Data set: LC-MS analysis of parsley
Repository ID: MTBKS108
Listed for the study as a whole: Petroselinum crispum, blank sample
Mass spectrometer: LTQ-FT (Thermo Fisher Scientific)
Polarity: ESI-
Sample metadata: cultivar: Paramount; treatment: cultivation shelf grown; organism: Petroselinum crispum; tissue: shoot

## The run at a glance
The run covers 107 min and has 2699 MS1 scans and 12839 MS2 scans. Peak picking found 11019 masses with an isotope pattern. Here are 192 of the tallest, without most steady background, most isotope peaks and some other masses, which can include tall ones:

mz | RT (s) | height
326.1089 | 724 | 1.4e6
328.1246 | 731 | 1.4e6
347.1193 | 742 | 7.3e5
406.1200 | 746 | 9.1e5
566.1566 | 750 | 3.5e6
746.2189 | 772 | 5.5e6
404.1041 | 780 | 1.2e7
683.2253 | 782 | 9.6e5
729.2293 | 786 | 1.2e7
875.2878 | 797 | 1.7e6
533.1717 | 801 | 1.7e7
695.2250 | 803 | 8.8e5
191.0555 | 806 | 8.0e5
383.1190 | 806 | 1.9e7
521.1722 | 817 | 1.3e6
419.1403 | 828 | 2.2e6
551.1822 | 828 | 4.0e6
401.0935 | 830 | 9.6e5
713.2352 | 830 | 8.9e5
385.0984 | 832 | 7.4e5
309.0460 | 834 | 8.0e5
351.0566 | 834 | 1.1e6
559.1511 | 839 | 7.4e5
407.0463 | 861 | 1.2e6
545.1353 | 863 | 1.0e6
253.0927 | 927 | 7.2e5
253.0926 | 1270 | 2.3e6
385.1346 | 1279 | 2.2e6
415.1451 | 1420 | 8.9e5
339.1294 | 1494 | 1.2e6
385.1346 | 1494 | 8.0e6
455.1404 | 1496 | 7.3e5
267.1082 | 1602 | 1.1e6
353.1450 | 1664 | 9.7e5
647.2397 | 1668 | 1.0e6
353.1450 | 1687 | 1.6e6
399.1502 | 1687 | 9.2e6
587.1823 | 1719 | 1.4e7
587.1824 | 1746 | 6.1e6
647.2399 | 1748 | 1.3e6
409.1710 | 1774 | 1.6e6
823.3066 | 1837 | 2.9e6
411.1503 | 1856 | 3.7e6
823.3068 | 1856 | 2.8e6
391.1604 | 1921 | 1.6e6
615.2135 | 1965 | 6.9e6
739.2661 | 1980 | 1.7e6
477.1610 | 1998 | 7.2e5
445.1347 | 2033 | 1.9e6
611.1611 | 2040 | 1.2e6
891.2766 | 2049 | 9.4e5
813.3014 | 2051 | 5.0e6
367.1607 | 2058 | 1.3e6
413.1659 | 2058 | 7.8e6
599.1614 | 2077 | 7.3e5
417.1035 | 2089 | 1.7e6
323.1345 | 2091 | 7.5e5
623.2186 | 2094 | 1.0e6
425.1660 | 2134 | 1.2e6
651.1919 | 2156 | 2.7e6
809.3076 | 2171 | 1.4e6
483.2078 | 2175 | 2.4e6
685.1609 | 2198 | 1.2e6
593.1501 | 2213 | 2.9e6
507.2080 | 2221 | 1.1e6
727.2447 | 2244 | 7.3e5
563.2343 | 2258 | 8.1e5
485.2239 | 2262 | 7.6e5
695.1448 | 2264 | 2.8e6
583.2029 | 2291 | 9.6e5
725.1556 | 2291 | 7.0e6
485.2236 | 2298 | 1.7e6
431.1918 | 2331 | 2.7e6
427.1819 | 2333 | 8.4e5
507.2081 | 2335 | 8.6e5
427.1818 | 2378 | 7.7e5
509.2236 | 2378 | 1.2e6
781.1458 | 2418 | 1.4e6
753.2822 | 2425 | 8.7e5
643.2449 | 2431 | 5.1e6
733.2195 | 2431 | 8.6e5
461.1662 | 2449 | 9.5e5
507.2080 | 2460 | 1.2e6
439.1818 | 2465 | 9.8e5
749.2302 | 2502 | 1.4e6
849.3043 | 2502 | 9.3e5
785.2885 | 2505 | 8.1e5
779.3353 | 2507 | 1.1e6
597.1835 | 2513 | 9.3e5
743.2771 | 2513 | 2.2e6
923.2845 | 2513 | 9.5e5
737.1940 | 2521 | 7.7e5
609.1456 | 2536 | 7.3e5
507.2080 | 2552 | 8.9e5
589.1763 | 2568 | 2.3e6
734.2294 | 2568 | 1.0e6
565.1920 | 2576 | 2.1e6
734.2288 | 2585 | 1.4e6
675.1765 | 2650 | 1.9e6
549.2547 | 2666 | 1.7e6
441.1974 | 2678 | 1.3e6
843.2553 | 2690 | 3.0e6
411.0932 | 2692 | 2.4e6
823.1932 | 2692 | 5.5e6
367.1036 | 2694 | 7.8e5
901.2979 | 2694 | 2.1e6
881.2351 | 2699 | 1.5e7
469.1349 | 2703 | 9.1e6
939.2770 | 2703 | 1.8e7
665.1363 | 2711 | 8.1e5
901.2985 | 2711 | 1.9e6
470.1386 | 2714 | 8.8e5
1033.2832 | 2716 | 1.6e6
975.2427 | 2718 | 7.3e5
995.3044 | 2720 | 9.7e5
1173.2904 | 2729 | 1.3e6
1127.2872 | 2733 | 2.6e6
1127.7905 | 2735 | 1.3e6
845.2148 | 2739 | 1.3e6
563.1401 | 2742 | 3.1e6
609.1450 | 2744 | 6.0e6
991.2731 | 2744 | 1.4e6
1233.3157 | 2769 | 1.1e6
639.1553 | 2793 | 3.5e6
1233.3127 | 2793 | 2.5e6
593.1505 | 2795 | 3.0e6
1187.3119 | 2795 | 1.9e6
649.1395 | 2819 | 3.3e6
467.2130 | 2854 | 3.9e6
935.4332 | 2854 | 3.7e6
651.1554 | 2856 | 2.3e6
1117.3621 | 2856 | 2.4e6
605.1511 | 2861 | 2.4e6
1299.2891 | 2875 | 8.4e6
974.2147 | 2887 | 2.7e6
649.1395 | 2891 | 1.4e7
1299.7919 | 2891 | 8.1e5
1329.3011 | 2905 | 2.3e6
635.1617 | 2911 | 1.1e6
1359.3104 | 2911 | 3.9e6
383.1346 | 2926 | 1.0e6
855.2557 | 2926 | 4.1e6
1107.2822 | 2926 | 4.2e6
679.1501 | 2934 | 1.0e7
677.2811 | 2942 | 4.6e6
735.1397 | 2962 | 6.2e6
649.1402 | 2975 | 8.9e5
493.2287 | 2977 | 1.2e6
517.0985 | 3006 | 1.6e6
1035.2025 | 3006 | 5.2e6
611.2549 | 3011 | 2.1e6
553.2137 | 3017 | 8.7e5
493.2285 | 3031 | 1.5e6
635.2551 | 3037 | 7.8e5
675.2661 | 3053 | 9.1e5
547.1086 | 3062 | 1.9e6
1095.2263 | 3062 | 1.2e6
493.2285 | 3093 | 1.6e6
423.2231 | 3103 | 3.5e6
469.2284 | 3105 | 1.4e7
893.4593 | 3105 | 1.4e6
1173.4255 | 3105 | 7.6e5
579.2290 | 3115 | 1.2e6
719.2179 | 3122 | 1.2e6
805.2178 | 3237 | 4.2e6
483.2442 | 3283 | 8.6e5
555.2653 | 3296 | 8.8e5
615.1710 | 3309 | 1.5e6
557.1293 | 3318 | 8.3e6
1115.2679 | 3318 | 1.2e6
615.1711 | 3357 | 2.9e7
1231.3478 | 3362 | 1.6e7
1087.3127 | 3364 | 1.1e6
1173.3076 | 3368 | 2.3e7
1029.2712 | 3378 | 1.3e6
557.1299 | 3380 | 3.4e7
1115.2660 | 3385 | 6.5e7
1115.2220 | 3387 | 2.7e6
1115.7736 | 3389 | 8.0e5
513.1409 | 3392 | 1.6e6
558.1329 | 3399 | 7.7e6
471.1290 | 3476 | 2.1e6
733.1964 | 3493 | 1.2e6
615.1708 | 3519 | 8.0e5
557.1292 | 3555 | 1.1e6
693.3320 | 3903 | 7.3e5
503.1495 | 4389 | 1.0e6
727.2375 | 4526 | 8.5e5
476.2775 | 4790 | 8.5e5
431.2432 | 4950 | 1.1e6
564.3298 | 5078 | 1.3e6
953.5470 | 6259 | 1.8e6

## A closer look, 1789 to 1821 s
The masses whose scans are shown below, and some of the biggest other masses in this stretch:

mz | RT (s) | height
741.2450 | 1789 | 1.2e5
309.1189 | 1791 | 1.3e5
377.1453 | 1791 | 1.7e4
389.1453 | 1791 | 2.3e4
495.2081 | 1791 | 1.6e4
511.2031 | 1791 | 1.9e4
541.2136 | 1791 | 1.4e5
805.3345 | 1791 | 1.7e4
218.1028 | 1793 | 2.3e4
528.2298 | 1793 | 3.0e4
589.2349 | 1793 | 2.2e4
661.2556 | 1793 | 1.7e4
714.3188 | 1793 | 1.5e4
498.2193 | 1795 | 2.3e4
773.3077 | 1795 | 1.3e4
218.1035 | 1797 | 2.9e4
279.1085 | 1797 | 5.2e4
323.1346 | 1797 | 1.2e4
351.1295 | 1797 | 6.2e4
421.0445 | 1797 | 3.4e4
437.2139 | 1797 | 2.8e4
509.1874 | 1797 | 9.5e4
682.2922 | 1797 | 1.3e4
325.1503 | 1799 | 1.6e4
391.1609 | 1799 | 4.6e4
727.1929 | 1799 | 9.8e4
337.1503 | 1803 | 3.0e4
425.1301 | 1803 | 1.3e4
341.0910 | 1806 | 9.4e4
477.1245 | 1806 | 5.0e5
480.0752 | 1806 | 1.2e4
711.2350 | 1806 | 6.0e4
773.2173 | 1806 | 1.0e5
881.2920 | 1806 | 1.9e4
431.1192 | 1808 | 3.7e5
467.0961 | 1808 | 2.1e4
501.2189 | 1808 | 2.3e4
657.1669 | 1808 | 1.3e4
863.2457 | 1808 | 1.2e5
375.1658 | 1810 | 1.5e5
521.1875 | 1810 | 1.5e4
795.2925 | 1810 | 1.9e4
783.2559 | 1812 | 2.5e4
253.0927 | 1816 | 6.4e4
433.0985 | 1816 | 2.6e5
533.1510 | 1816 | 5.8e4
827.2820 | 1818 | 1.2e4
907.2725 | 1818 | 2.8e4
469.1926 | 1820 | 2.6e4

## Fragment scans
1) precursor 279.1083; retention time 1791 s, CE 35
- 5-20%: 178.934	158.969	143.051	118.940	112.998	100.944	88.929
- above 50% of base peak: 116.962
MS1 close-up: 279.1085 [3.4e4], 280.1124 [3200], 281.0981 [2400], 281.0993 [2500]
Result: Ion formula C11H19O8-; adduct and structure open. A better scan would help confirm this. Some main peaks are unassigned, so the spectrum may be mixed.

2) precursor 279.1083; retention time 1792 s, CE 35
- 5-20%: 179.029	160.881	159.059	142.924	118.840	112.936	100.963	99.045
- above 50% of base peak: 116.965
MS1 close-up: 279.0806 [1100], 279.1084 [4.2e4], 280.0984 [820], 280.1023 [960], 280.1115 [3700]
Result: Ion formula C11H19O8-; adduct and structure open. A better scan would help confirm this. Some main peaks are unassigned, so the spectrum may be mixed.

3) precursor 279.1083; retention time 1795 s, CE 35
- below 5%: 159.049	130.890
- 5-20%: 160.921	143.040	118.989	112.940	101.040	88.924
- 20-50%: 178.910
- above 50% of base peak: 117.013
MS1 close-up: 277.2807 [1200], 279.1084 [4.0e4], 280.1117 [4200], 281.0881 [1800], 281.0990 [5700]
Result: Ion formula C11H19O8-; adduct and structure open. A better scan would help confirm this. Some main peaks are unassigned, so the spectrum may be mixed.

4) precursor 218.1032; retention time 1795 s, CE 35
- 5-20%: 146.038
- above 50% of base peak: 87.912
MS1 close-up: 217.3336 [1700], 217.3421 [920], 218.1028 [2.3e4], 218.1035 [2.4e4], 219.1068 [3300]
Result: Best ion formula, uncertain: C9H16NO5-. A better scan would help confirm this. Some main peaks are unassigned, so the spectrum may be mixed. The spectrum may be mixed.

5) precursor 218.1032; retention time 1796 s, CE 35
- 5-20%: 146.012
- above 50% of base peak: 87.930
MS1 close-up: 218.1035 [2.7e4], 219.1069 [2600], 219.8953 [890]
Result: Best ion formula, uncertain: C9H16NO5-. Some main peaks are unassigned, so the spectrum may be mixed.

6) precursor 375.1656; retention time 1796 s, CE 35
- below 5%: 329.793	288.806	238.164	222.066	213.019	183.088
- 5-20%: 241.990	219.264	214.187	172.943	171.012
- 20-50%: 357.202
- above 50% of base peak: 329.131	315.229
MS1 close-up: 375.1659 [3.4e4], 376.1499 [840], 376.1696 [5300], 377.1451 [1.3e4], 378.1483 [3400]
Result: Best ion formula, uncertain: C17H27O9-. A better scan would help confirm this. Some main peaks are unassigned, so the spectrum may be mixed.

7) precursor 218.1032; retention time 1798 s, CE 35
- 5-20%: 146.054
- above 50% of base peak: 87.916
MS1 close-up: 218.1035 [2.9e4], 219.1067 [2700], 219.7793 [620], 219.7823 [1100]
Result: Best ion formula, uncertain: C9H16NO5-. A better scan would help confirm this. Some main peaks are unassigned, so the spectrum may be mixed.

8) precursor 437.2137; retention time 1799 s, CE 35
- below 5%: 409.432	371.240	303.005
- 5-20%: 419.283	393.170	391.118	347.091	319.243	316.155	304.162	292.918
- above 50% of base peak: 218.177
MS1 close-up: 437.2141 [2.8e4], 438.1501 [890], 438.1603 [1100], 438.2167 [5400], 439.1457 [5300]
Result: Ion C18H33N2O10-, likely [2M-H]- of C9H17NO5; structure open. Another ion of the same compound would help confirm this. Confidence 0.74.
Peak formulas, by exact mass: m/z 218.177 C11H24NO3-

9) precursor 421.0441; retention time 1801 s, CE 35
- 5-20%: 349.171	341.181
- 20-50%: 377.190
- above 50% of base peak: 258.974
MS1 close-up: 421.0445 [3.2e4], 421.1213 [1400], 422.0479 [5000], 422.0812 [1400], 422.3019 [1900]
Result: Candidate ion formulas, none certain: C15H17O12S- 0.49.

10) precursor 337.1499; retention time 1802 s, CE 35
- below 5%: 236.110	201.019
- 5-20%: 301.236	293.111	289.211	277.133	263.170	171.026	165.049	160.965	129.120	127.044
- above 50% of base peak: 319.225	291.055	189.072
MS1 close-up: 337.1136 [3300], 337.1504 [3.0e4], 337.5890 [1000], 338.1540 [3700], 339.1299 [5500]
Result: Best ion formula, uncertain: C14H25O9-. Some main peaks are unassigned, so the spectrum may be mixed.

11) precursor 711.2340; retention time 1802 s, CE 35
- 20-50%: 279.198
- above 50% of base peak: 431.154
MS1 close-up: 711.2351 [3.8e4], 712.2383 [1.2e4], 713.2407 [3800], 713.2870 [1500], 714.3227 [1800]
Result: Candidate ion formulas, none certain: C42H35N2O9- 0.10.

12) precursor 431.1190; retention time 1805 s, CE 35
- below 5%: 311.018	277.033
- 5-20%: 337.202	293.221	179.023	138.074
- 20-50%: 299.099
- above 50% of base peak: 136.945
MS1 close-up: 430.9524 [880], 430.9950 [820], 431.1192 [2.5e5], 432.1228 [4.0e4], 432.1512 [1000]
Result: Ion formula C18H23O12-; adduct and structure open. A better scan would help confirm this. Some main peaks are unassigned, so the spectrum may be mixed.

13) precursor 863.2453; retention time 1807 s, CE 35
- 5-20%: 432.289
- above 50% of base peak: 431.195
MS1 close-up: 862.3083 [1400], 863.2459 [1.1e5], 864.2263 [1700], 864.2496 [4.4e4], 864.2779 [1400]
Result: Best ion formula, uncertain: C36H47O24-. Another ion of the same compound would help confirm this.

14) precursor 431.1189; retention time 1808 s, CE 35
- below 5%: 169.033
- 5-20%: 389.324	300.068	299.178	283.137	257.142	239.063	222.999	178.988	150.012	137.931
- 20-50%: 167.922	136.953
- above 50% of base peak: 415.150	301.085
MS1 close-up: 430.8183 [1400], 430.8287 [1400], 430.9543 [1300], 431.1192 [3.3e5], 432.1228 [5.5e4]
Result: Ion formula C18H23O12-; adduct and structure open. A better scan would help confirm this. Some main peaks are unassigned, so the spectrum may be mixed.

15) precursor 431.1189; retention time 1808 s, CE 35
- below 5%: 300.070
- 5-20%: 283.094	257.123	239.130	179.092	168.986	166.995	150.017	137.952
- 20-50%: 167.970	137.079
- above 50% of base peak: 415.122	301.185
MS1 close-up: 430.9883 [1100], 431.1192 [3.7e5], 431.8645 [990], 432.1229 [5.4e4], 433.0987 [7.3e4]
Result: Ion formula C18H23O12-; adduct and structure open. A better scan would help confirm this. Some main peaks are unassigned, so the spectrum may be mixed.

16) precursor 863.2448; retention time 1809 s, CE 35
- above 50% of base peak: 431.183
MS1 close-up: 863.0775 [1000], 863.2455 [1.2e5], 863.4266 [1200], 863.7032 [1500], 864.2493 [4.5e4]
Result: Best ion formula, uncertain: C36H47O24-. Another ion of the same compound would help confirm this.

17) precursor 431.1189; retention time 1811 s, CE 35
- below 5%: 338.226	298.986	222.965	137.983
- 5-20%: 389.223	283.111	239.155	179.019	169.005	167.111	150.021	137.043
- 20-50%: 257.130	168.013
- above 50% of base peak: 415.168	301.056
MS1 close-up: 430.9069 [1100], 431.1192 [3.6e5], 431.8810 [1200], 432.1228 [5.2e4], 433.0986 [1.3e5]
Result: Ion formula C18H23O12-; adduct and structure open. A better scan would help confirm this. Some main peaks are unassigned, so the spectrum may be mixed.

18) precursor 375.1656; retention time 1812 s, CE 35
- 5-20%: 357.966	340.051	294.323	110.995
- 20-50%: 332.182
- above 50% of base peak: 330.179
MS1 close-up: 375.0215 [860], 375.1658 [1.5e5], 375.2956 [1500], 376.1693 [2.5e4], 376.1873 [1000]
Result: Best ion formula, uncertain: C17H27O9-. Some main peaks are unassigned, so the spectrum may be mixed.

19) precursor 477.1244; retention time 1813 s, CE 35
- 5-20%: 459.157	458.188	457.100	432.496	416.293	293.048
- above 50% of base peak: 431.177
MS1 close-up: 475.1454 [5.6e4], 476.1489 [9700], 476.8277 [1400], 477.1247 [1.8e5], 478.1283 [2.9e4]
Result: Comes out with scan 12, and together they fit one molecule, C18H24O12, as [M-H]- there and [M+HCOO]- here. So this ion is probably C19H25O14-.

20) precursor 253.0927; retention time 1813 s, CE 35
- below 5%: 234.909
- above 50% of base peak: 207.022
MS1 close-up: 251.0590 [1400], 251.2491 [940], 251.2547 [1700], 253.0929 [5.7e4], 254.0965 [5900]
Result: Ion formula C9H17O8-; adduct and structure open. A better scan would help confirm this. Some main peaks are unassigned, so the spectrum may be mixed.

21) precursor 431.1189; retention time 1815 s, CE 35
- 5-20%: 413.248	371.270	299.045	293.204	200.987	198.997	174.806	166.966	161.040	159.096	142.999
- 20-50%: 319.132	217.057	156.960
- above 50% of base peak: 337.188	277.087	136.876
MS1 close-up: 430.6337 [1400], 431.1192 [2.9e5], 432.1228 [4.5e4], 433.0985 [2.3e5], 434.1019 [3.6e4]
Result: Ion formula C18H23O12-; adduct and structure open. A better scan would help confirm this. Some main peaks are unassigned, so the spectrum may be mixed.

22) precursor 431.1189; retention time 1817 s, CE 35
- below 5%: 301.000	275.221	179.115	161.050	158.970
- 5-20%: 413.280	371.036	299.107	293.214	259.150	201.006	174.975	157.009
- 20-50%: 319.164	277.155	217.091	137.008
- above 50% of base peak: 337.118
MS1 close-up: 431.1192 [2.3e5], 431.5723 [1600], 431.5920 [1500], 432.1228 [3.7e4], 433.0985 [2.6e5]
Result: Ion formula C18H23O12-; adduct and structure open. A better scan would help confirm this. Some main peaks are unassigned, so the spectrum may be mixed.

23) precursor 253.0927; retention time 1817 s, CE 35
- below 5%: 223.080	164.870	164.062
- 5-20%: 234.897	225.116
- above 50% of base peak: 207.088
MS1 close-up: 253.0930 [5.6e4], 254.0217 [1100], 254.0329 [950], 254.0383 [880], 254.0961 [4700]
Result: Ion formula C9H17O8-; adduct and structure open. Confidence 0.95.
Peak formulas, by exact mass: m/z 207.088 C8H15O6-

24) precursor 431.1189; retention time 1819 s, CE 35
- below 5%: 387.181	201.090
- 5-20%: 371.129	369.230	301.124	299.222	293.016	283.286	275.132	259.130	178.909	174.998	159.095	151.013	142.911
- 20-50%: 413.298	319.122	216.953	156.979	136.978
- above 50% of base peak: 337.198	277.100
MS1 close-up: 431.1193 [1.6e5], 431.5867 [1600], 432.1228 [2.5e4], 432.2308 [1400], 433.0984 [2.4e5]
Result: Ion formula C18H23O12-; adduct and structure open. A better scan would help confirm this. Some main peaks are unassigned, so the spectrum may be mixed.

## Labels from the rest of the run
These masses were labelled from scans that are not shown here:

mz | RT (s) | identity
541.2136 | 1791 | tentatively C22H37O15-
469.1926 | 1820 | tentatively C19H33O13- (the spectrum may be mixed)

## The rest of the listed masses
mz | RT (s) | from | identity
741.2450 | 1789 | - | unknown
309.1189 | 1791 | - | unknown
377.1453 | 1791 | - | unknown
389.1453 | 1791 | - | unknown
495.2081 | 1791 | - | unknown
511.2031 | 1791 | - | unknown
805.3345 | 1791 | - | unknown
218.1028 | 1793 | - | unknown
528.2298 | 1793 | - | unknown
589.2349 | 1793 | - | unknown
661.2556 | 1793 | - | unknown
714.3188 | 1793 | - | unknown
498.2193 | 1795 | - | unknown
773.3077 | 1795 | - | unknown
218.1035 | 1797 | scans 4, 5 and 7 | tentatively C9H16NO5- (the spectrum may be mixed)
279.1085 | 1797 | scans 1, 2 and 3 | probably C11H19O8- (the spectrum may be mixed)
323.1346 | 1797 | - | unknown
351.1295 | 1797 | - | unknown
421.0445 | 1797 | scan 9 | unknown
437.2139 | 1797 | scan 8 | probably C9H17NO5 [2M-H]-
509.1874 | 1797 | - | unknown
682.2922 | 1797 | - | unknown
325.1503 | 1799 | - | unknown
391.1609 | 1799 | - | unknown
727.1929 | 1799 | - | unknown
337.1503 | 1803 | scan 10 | tentatively C14H25O9- (the spectrum may be mixed)
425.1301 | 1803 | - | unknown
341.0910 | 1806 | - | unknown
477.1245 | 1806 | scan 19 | tentatively C19H25O14- (the spectrum may be mixed), which with 431.1192, 467.0961 and 863.2457 fits [M+HCOO]- of C18H24O12
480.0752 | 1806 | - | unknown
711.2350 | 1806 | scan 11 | unknown
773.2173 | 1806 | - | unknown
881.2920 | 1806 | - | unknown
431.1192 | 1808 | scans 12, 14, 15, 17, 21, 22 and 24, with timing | probably [M-H]- of the molecule that gives 477.1245 (tentatively C18H24O12)
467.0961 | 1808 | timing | probably [M+Cl]- of the molecule that gives 477.1245 (tentatively C18H24O12)
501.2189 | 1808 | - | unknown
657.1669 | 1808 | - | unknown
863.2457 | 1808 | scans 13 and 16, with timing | probably [2M-H]- of the molecule that gives 477.1245 (tentatively C18H24O12)
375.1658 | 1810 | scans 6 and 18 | tentatively C17H27O9- (the spectrum may be mixed)
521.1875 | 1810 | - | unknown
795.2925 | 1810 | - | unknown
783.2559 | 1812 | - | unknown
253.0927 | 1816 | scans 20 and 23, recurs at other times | probably C9H17O8- (the spectrum may be mixed) (perhaps background, or a peak's tail)
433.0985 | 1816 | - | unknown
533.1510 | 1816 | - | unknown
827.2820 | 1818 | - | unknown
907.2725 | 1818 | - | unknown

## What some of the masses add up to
- At 1806 s, 4 masses probably come from one molecule, C18H24O12: 477.1245 [M+HCOO]-, 431.1192 [M-H]-, 467.0961 [M+Cl]- and 863.2457 [2M-H]-.